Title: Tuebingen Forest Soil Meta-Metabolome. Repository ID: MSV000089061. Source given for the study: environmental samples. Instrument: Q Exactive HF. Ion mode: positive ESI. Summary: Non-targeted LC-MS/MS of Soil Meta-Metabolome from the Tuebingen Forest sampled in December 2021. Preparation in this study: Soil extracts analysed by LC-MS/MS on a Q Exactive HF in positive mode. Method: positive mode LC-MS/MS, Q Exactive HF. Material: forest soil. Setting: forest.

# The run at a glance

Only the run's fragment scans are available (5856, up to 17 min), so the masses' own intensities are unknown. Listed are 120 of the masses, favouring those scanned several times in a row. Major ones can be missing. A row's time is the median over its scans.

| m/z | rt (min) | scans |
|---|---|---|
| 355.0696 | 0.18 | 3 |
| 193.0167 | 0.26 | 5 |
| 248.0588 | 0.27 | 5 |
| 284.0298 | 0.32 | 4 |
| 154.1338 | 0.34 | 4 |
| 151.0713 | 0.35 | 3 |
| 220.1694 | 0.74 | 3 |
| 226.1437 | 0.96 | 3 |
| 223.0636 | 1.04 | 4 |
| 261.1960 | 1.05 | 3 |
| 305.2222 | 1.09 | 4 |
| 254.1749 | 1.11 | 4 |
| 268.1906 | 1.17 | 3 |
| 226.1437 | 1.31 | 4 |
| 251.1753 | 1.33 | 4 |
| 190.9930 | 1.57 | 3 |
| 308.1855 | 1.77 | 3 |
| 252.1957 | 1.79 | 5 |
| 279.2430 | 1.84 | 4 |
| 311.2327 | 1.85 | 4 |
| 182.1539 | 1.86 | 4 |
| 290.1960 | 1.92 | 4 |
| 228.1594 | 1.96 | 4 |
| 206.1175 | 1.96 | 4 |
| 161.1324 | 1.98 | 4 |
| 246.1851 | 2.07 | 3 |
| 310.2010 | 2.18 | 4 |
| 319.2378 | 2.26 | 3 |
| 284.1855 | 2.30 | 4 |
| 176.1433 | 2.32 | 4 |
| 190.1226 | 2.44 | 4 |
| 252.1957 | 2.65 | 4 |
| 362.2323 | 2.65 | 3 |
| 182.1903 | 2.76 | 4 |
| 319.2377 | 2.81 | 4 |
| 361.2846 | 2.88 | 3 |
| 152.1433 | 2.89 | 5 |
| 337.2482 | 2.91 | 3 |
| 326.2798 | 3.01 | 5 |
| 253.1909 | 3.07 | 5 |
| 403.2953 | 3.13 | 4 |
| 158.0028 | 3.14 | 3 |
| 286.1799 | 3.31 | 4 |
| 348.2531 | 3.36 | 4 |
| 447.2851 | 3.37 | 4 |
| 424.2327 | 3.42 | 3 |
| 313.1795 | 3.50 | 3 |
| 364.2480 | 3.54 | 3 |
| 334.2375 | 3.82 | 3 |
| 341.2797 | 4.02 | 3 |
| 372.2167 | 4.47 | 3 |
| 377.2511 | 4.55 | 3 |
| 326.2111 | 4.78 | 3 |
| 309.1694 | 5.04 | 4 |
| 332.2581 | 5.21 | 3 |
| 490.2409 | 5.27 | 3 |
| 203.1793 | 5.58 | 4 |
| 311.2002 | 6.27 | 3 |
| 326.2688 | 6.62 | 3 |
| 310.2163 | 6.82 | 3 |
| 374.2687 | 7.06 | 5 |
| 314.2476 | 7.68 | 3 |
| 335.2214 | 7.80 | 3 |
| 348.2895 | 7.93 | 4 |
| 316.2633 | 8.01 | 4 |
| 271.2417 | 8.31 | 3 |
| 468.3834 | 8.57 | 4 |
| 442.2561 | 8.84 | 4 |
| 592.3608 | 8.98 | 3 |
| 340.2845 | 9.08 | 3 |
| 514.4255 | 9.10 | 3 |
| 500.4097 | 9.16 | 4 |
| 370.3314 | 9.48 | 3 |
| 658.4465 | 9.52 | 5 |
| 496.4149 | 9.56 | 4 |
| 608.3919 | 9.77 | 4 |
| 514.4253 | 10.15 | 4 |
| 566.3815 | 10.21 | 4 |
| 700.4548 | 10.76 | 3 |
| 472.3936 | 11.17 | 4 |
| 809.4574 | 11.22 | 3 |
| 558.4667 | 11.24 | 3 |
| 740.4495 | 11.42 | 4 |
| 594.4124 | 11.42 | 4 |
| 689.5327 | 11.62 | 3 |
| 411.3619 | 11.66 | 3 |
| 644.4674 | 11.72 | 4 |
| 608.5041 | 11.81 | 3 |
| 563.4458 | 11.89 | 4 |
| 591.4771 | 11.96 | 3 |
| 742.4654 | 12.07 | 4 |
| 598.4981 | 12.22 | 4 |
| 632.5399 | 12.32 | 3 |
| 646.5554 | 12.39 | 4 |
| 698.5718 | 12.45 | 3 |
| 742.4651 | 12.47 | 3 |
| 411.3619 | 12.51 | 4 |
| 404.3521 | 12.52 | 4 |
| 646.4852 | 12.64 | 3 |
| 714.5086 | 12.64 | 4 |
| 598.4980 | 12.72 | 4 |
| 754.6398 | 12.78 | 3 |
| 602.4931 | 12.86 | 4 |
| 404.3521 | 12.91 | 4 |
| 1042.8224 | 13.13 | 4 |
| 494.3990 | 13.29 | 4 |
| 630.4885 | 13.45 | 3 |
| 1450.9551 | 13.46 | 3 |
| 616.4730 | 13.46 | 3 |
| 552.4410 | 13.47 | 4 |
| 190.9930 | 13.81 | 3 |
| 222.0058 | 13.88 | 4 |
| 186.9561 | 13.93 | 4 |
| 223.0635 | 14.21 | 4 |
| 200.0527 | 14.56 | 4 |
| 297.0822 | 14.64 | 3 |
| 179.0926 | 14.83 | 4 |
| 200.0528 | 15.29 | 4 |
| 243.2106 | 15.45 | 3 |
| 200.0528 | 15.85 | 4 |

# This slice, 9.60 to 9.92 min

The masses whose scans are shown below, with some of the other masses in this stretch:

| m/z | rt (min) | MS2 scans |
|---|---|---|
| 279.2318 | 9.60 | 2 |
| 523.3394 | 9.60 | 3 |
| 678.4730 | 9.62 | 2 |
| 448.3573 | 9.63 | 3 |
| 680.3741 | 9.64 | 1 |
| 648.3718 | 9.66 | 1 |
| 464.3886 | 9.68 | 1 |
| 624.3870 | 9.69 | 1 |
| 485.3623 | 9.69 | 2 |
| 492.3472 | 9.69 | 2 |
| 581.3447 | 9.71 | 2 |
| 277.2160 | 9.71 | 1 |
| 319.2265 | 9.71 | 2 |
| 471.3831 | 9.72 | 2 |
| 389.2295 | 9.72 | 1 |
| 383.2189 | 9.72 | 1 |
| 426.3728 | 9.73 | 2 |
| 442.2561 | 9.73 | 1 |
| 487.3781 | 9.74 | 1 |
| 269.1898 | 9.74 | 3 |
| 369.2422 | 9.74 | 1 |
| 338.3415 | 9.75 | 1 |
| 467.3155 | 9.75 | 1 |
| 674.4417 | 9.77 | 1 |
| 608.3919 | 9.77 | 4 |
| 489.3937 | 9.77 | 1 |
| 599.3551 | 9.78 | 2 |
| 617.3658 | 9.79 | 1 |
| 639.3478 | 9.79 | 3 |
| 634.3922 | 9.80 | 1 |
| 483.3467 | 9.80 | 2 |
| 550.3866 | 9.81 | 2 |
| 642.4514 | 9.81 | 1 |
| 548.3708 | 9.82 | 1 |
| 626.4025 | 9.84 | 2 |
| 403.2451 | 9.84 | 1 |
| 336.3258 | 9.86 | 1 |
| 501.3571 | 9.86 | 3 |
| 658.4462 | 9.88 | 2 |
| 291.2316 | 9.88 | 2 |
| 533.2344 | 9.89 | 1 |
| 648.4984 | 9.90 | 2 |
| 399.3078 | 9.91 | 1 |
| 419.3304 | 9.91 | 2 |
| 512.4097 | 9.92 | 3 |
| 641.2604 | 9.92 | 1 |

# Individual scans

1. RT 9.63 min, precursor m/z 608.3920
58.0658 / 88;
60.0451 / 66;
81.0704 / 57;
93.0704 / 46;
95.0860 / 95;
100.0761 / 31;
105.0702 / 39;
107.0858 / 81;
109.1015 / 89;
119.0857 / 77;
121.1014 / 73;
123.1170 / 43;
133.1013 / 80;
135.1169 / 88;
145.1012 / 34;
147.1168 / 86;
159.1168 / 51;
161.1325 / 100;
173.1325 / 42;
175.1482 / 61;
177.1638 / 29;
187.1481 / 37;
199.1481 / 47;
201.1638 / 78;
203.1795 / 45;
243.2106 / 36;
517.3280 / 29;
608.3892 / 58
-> Best ion formula, uncertain: C35H55NNaO6+. Another ion of the same compound would help confirm this. Estimated probability 0.64.
Peak assignments: 58.0658: C3H8N+; 60.0451: C2H6NO+; 81.0704: C6H9+; 93.0704: C7H9+; 95.0860: C7H11+; 100.0761: C5H10NO+; 105.0702: C8H9+; 107.0858: C8H11+; 109.1015: C8H13+; 119.0857: C9H11+; 175.1482: C13H19+; 177.1638: C13H21+; 187.1481: C14H19+; 199.1481: C15H19+; 201.1638: C15H21+; 203.1795: C15H23+; 243.2106: C18H27+; 517.3280: C32H46NaO4+ (C3H9NO2 lost); 608.3892: precursor

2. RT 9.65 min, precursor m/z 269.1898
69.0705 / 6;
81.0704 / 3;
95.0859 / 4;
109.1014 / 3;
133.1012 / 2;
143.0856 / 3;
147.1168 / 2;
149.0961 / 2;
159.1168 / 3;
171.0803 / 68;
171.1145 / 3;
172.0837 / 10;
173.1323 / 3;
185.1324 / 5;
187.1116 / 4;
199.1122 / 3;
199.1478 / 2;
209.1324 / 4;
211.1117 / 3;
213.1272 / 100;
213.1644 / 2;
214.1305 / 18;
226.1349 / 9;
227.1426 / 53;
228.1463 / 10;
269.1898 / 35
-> Ion formula C19H25O+; adduct and structure open. Possibly formed in the source. Estimated probability 1.00.
Peak assignments: 69.0705: C5H9+; 171.0803: C12H11O+ (C7H14 lost); 213.1272: C15H17O+ (C4H8 lost); 227.1426: C16H19O+ (C3H6 lost); 269.1898: precursor

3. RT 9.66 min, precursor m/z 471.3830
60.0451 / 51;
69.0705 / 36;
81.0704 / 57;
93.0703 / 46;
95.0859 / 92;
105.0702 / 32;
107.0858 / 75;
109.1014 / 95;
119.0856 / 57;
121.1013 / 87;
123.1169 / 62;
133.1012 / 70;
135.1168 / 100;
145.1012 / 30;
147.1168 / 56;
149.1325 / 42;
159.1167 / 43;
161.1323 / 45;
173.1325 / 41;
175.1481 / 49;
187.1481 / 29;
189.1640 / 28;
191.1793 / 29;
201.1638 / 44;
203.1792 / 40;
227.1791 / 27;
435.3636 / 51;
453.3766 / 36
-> C31H51O3+; most likely C31H50O3 as [M+H]+. No structure assigned. Estimated probability 0.89.
Peak assignments: 69.0705: C5H9+; 81.0704: C6H9+; 93.0703: C7H9+; 95.0859: C7H11+; 105.0702: C8H9+; 107.0858: C8H11+; 109.1014: C8H13+; 119.0856: C9H11+; 175.1481: C13H19+; 187.1481: C14H19+; 189.1640: C14H21+; 191.1793: C14H23+; 201.1638: C15H21+; 203.1792: C15H23+; 227.1791: C17H23+; 435.3636: C31H47O+ (2 H2O lost)

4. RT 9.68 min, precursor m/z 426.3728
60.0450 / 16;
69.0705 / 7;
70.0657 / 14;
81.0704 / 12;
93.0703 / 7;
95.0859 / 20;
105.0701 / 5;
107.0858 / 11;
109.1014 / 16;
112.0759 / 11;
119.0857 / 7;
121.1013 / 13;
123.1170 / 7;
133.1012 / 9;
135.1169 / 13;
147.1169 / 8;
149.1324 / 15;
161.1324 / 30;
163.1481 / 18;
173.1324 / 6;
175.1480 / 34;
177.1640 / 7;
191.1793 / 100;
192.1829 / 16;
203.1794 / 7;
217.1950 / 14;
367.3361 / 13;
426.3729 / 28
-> Best ion formula, uncertain: C29H48NO+. Estimated probability 0.70.
Peak assignments: 60.0450: C2H6NO+; 69.0705: C5H9+; 70.0657: C4H8N+; 81.0704: C6H9+; 93.0703: C7H9+; 95.0859: C7H11+; 105.0701: C8H9+; 107.0858: C8H11+; 109.1014: C8H13+; 112.0759: C6H10NO+; 119.0857: C9H11+; 163.1481: C12H19+; 175.1480: C13H19+; 177.1640: C13H21+; 191.1793: C14H23+; 203.1794: C15H23+; 217.1950: C16H25+; 367.3361: C27H43+ (C2H5NO lost); 426.3729: precursor

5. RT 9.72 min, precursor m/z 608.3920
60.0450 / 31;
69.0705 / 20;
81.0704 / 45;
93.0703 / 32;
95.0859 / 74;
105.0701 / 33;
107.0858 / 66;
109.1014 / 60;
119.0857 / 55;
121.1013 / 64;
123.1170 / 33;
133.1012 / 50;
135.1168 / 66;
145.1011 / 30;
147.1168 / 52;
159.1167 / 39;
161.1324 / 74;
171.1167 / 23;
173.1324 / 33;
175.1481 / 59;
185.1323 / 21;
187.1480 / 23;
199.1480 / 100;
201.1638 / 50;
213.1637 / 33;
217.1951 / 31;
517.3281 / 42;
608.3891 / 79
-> Candidate ion formulas, none certain: C30H59NO9P+ 0.73. The first would be C30H58NO9P as [M+H]+. If C30H59NO9P+: fragments: 517.3281 C27H50O7P+, 217.1951 C16H25+, 213.1637 C16H21+, 201.1638 C15H21+, 199.1480 C15H19+, 187.1480 C14H19+, 175.1481 C13H19+, 119.0857 C9H11+, 109.1014 C8H13+, 107.0858 C8H11+, 105.0701 C8H9+, 95.0859 C7H11+, 93.0703 C7H9+, 81.0704 C6H9+, 69.0705 C5H9+, 60.0450 C2H6NO+. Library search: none.

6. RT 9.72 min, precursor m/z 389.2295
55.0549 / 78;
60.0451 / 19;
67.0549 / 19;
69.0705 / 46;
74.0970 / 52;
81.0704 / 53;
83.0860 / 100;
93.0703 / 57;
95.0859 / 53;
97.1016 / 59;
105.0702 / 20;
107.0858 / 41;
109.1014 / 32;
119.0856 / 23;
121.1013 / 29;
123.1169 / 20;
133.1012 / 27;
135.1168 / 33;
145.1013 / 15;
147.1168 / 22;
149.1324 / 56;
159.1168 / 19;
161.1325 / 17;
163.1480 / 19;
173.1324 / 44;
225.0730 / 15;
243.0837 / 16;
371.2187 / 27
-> Best ion formula, uncertain: C21H34NaO5+. Estimated probability 0.67.
Peak assignments: 55.0549: C4H7+; 67.0549: C5H7+; 69.0705: C5H9+; 81.0704: C6H9+; 83.0860: C6H11+; 93.0703: C7H9+; 95.0859: C7H11+; 97.1016: C7H13+; 105.0702: C8H9+; 107.0858: C8H11+; 109.1014: C8H13+; 119.0856: C9H11+; 163.1480: C12H19+; 225.0730: C9H14NaO5+; 371.2187: C21H32NaO4+ (H2O lost)

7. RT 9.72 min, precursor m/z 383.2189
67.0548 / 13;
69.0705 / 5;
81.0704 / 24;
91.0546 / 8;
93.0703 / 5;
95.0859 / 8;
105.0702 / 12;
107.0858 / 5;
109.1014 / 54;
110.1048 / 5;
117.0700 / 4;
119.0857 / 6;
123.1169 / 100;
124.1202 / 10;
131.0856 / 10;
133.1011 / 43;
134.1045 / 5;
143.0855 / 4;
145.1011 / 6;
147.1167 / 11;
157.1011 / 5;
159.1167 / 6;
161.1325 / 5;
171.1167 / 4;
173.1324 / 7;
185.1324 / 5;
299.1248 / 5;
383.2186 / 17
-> Best ion formula, uncertain: C22H32NaO4+. Estimated probability 0.65.
Peak assignments: 67.0548: C5H7+; 69.0705: C5H9+; 81.0704: C6H9+; 91.0546: C7H7+; 93.0703: C7H9+; 95.0859: C7H11+; 105.0702: C8H9+; 107.0858: C8H11+; 109.1014: C8H13+; 117.0700: C9H9+; 119.0857: C9H11+; 299.1248: C16H20NaO4+ (C6H12 lost); 383.2186: precursor

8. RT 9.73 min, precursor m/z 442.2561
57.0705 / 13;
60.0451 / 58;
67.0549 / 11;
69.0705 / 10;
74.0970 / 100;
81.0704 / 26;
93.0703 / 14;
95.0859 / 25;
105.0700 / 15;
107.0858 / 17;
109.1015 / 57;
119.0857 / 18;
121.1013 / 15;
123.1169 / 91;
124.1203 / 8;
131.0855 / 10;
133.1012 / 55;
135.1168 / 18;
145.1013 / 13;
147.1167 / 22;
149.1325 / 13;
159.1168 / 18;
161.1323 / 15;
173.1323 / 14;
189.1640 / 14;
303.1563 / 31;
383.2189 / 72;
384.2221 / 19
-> Best ion formula, uncertain: C24H37NNaO5+. Another ion of the same compound would help confirm this. Estimated probability 0.65.
Peak assignments: 57.0705: C4H9+; 60.0451: C2H6NO+; 67.0549: C5H7+; 69.0705: C5H9+; 74.0970: C4H12N+; 81.0704: C6H9+; 93.0703: C7H9+; 95.0859: C7H11+; 105.0700: C8H9+; 107.0858: C8H11+; 109.1015: C8H13+; 119.0857: C9H11+; 189.1640: C14H21+; 303.1563: C16H24NaO4+; 383.2189: C22H32NaO4+ (C2H5NO lost)

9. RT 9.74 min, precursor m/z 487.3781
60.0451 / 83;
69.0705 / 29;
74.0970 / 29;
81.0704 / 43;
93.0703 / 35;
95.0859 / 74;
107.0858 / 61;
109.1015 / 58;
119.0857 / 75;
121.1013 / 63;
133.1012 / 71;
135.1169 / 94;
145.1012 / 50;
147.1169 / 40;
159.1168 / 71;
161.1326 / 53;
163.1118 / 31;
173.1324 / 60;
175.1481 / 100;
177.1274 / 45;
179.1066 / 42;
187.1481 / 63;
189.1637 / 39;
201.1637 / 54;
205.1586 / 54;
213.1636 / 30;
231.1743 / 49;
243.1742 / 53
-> Ion formula C31H51O4+; adduct and structure open. Estimated probability 1.00.
Peak assignments: 69.0705: C5H9+; 81.0704: C6H9+; 93.0703: C7H9+; 95.0859: C7H11+; 107.0858: C8H11+; 109.1015: C8H13+; 119.0857: C9H11+; 163.1118: C11H15O+; 175.1481: C13H19+; 177.1274: C12H17O+; 179.1066: C11H15O2+; 187.1481: C14H19+; 189.1637: C14H21+; 201.1637: C15H21+; 205.1586: C14H21O+; 213.1636: C16H21+; 231.1743: C16H23O+; 243.1742: C17H23O+

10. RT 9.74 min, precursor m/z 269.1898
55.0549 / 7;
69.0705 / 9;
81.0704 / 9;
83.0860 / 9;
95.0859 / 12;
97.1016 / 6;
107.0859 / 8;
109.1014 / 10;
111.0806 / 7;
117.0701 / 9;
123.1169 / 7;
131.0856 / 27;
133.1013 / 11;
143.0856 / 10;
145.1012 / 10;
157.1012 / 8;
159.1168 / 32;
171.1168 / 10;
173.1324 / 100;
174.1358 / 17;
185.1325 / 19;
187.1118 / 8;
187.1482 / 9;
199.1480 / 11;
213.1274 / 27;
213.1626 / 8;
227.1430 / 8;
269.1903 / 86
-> Ion formula C19H25O+; adduct and structure open. Estimated probability 1.00.
Peak assignments: 55.0549: C4H7+; 69.0705: C5H9+; 81.0704: C6H9+; 83.0860: C6H11+; 95.0859: C7H11+; 97.1016: C7H13+; 107.0859: C8H11+; 109.1014: C8H13+; 111.0806: C7H11O+; 117.0701: C9H9+; 143.0856: C11H11+; 187.1118: C13H15O+ (C6H10 lost); 187.1482: C14H19+ (C5H6O lost); 199.1480: C15H19+ (C4H6O lost); 213.1274: C15H17O+ (C4H8 lost); 227.1430: C16H19O+ (C3H6 lost); 269.1903: precursor

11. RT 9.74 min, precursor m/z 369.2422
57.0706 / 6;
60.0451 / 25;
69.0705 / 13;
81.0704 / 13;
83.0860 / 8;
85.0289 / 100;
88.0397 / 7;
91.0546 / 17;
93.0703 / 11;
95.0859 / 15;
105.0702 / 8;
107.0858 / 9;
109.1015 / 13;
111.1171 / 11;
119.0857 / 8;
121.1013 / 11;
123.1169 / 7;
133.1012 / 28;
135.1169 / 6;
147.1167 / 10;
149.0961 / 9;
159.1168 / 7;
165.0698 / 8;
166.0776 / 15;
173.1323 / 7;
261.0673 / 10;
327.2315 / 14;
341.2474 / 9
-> Best ion formula, uncertain: C24H33O3+. Estimated probability 0.64.
Peak assignments: 57.0706: C4H9+; 69.0705: C5H9+; 81.0704: C6H9+; 83.0860: C6H11+; 85.0289: C4H5O2+; 91.0546: C7H7+; 93.0703: C7H9+; 95.0859: C7H11+; 105.0702: C8H9+; 107.0858: C8H11+; 109.1015: C8H13+; 111.1171: C8H15+; 119.0857: C9H11+; 149.0961: C10H13O+; 165.0698: C13H9+; 166.0776: C13H10+•; 327.2315: C22H31O2+ (C2H2O lost); 341.2474: C23H33O2+ (CO lost)

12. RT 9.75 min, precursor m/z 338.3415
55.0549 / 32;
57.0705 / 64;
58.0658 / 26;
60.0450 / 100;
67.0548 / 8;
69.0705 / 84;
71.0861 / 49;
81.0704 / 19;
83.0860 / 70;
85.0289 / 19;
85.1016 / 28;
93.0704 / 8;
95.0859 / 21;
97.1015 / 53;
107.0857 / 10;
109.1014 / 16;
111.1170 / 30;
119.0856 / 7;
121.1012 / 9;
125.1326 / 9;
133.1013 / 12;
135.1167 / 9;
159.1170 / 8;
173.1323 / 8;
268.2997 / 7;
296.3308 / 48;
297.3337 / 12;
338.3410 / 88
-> C22H44NO+; most likely C22H43NO as [M+H]+. No structure assigned. Estimated probability 0.85.
Chance of each structure for C22H43NO [M+H]+: N-[(E,7R,11R)-3,7,11,15-tetramethylhexadec-2-enyl]acetamide, CC(=O)NCC=C(C)CCCC(C)CCCC(C)CCCC(C)C: 0.28; CCCCCCCCC=CCCCCCCCCCCNC(C)=O (in silico): 0.08; something else: 0.64
Peak assignments: 55.0549: C4H7+; 57.0705: C4H9+; 58.0658: C3H8N+; 60.0450: C2H6NO+; 67.0548: C5H7+; 69.0705: C5H9+; 71.0861: C5H11+; 81.0704: C6H9+; 83.0860: C6H11+; 85.1016: C6H13+; 93.0704: C7H9+; 95.0859: C7H11+; 97.1015: C7H13+; 107.0857: C8H11+; 109.1014: C8H13+; 111.1170: C8H15+; 119.0856: C9H11+; 125.1326: C9H17+; 268.2997: C18H38N+ (C4H6O lost); 296.3308: C20H42N+ (C2H2O lost); 338.3410: precursor

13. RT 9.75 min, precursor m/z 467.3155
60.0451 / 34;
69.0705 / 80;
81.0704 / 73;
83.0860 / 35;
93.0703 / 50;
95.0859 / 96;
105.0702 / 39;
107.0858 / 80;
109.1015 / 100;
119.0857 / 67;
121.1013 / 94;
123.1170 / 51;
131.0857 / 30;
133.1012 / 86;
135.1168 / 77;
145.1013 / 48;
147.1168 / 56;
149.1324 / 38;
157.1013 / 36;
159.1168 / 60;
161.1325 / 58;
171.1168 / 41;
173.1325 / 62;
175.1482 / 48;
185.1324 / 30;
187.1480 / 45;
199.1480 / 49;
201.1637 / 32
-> Ion formula C30H43O4+; adduct and structure open. Estimated probability 0.99.
Peak assignments: 69.0705: C5H9+; 81.0704: C6H9+; 83.0860: C6H11+; 93.0703: C7H9+; 95.0859: C7H11+; 105.0702: C8H9+; 107.0858: C8H11+; 109.1015: C8H13+; 119.0857: C9H11+; 175.1482: C13H19+; 187.1480: C14H19+; 199.1480: C15H19+; 201.1637: C15H21+

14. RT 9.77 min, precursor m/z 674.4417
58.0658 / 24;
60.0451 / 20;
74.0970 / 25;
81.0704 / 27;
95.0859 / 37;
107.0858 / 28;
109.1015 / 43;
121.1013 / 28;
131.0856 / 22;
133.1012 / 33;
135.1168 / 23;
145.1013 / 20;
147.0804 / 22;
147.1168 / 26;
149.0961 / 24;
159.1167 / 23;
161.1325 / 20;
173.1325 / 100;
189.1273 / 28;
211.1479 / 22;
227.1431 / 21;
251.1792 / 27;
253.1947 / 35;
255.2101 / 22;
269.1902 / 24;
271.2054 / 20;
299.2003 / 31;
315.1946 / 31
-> Best ion formula, uncertain: C42H60NO6+. Another ion of the same compound would help confirm this. Estimated probability 0.72.
Peak assignments: 58.0658: C3H8N+; 60.0451: C2H6NO+; 74.0970: C4H12N+; 81.0704: C6H9+; 95.0859: C7H11+; 107.0858: C8H11+; 109.1015: C8H13+; 147.0804: C10H11O+; 149.0961: C10H13O+; 189.1273: C13H17O+; 211.1479: C16H19+; 227.1431: C16H19O+; 251.1792: C19H23+; 253.1947: C19H25+; 255.2101: C19H27+; 269.1902: C19H25O+; 271.2054: C19H27O+; 299.2003: C20H27O2+

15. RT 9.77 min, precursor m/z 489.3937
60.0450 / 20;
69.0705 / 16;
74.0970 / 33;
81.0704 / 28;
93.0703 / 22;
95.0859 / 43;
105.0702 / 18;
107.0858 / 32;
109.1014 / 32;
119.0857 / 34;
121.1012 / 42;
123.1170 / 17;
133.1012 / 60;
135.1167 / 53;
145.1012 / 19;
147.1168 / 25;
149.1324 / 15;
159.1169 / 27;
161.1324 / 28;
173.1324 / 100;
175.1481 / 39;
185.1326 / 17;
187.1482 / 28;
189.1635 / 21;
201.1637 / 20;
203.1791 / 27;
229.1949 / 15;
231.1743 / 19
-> Ion formula C31H53O4+; adduct and structure open. Estimated probability 0.99.
Peak assignments: 69.0705: C5H9+; 81.0704: C6H9+; 93.0703: C7H9+; 95.0859: C7H11+; 105.0702: C8H9+; 107.0858: C8H11+; 109.1014: C8H13+; 119.0857: C9H11+; 175.1481: C13H19+; 187.1482: C14H19+; 189.1635: C14H21+; 201.1637: C15H21+; 203.1791: C15H23+; 229.1949: C17H25+; 231.1743: C16H23O+

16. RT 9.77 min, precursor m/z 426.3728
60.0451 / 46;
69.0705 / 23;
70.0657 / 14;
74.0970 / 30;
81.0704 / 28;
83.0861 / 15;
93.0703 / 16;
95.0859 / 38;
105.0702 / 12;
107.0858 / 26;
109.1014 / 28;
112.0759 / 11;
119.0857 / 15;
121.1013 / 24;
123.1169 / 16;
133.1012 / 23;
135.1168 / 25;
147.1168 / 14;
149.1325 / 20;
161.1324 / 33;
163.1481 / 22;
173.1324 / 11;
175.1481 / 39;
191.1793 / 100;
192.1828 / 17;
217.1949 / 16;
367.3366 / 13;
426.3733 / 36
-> Best ion formula, uncertain: C29H48NO+. Estimated probability 0.70.
Peak assignments: 60.0451: C2H6NO+; 69.0705: C5H9+; 70.0657: C4H8N+; 74.0970: C4H12N+; 81.0704: C6H9+; 83.0861: C6H11+; 93.0703: C7H9+; 95.0859: C7H11+; 105.0702: C8H9+; 107.0858: C8H11+; 109.1014: C8H13+; 112.0759: C6H10NO+; 119.0857: C9H11+; 163.1481: C12H19+; 175.1481: C13H19+; 191.1793: C14H23+; 217.1949: C16H25+; 367.3366: C27H43+ (C2H5NO lost); 426.3733: precursor

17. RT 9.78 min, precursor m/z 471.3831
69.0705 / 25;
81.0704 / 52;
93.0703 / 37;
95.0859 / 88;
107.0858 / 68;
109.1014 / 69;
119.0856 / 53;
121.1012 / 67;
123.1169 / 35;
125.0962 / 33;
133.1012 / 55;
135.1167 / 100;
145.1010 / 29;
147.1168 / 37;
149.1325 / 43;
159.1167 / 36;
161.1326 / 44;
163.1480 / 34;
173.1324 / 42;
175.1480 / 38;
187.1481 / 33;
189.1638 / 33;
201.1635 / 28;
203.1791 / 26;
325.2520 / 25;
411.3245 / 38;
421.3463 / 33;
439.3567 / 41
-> C31H51O3+; most likely C31H50O3 as [M+H]+. No structure assigned. Estimated probability 0.89.
Peak assignments: 69.0705: C5H9+; 81.0704: C6H9+; 93.0703: C7H9+; 95.0859: C7H11+; 107.0858: C8H11+; 109.1014: C8H13+; 119.0856: C9H11+; 125.0962: C8H13O+; 163.1480: C12H19+; 175.1480: C13H19+; 187.1481: C14H19+; 189.1638: C14H21+; 201.1635: C15H21+; 203.1791: C15H23+; 325.2520: C23H33O+; 421.3463: C30H45O+; 439.3567: C30H47O2+ (CH4O lost)

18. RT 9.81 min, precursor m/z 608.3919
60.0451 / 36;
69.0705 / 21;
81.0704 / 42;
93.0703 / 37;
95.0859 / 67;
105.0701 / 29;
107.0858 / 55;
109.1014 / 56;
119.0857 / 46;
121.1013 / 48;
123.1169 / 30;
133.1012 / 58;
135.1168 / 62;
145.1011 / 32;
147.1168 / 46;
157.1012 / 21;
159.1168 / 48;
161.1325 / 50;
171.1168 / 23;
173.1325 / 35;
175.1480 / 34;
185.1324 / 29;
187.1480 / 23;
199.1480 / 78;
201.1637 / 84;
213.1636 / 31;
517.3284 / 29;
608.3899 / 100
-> Losses from the precursor: C3H9NO2 to 517.3284. Candidate ion formulas, none certain: C30H59NO9P+ 0.68. The first would be C30H58NO9P as [M+H]+. If C30H59NO9P+: fragment formulas: 517.3284 C27H50O7P+, 213.1636 C16H21+, 201.1637 C15H21+, 199.1480 C15H19+, 187.1480 C14H19+, 175.1480 C13H19+, 119.0857 C9H11+, 109.1014 C8H13+, 107.0858 C8H11+, 105.0701 C8H9+, 95.0859 C7H11+, 93.0703 C7H9+, 81.0704 C6H9+, 69.0705 C5H9+, 60.0451 C2H6NO+. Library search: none.

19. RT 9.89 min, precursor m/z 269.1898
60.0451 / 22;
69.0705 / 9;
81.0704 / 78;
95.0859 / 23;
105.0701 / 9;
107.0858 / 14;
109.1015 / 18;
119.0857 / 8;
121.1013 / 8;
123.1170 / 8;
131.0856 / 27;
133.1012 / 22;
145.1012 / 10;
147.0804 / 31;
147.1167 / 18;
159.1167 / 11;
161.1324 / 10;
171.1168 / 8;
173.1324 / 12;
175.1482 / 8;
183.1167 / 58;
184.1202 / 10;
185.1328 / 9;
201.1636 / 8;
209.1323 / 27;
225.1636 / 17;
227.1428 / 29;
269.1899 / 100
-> Ion formula C19H25O+; adduct and structure open. Estimated probability 1.00.
Peak assignments: 69.0705: C5H9+; 81.0704: C6H9+; 95.0859: C7H11+; 105.0701: C8H9+; 107.0858: C8H11+; 109.1015: C8H13+; 119.0857: C9H11+; 147.0804: C10H11O+; 175.1482: C13H19+ (C6H6O lost); 183.1167: C14H15+ (C5H10O lost); 201.1636: C15H21+ (C4H4O lost); 209.1323: C16H17+ (C3H8O lost); 225.1636: C17H21+ (C2H4O lost); 227.1428: C16H19O+ (C3H6 lost); 269.1899: precursor

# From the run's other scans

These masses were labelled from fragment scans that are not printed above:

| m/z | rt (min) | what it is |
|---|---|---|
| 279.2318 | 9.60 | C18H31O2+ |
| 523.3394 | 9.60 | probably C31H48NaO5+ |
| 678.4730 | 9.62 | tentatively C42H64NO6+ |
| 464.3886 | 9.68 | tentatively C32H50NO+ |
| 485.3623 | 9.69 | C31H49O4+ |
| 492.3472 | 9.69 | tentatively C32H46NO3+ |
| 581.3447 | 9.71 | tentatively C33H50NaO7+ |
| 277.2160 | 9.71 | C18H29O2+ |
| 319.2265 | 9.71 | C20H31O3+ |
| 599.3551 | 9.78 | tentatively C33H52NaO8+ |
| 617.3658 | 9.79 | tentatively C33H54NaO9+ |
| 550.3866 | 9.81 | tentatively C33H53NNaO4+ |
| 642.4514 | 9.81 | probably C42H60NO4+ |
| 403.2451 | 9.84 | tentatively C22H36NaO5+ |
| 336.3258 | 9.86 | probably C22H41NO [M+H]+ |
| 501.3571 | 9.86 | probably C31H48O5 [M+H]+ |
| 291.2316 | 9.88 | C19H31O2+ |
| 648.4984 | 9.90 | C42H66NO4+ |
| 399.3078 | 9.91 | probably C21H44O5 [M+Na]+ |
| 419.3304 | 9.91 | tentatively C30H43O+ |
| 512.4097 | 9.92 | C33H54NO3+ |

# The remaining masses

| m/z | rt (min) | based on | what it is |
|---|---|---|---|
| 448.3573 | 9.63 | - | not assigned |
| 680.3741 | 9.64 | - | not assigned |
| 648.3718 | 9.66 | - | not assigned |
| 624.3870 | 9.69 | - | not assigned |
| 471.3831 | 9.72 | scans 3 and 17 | probably C31H50O3 [M+H]+ |
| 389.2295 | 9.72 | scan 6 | tentatively C21H34NaO5+ |
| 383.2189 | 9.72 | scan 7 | tentatively C22H32NaO4+ |
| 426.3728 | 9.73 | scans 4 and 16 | tentatively C29H48NO+ |
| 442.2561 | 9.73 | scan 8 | tentatively C24H37NNaO5+ |
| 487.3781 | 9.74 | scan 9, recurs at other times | C31H51O4+ (perhaps background, or a peak's tail) |
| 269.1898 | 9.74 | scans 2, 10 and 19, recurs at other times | C19H25O+ (perhaps background, or a peak's tail) |
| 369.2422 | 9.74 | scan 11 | tentatively C24H33O3+ |
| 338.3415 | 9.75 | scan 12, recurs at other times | probably C22H43NO [M+H]+ (perhaps background, or a peak's tail) |
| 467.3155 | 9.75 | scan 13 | C30H43O4+ |
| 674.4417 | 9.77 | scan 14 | tentatively C42H60NO6+ |
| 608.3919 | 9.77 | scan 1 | tentatively C35H55NNaO6+ |
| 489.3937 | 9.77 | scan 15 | C31H53O4+ |
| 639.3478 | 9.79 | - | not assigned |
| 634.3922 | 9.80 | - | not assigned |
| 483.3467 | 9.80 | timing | probably [M+H-H2O]+ of the molecule that gives 501.3571 (C31H48O5) |
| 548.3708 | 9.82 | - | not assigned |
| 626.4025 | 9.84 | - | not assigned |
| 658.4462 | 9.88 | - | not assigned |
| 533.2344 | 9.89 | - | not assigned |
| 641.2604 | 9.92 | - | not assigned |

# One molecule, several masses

- At 9.86 min, 2 masses probably come from one molecule, C31H48O5: 501.3571 [M+H]+ and 483.3467 [M+H-H2O]+.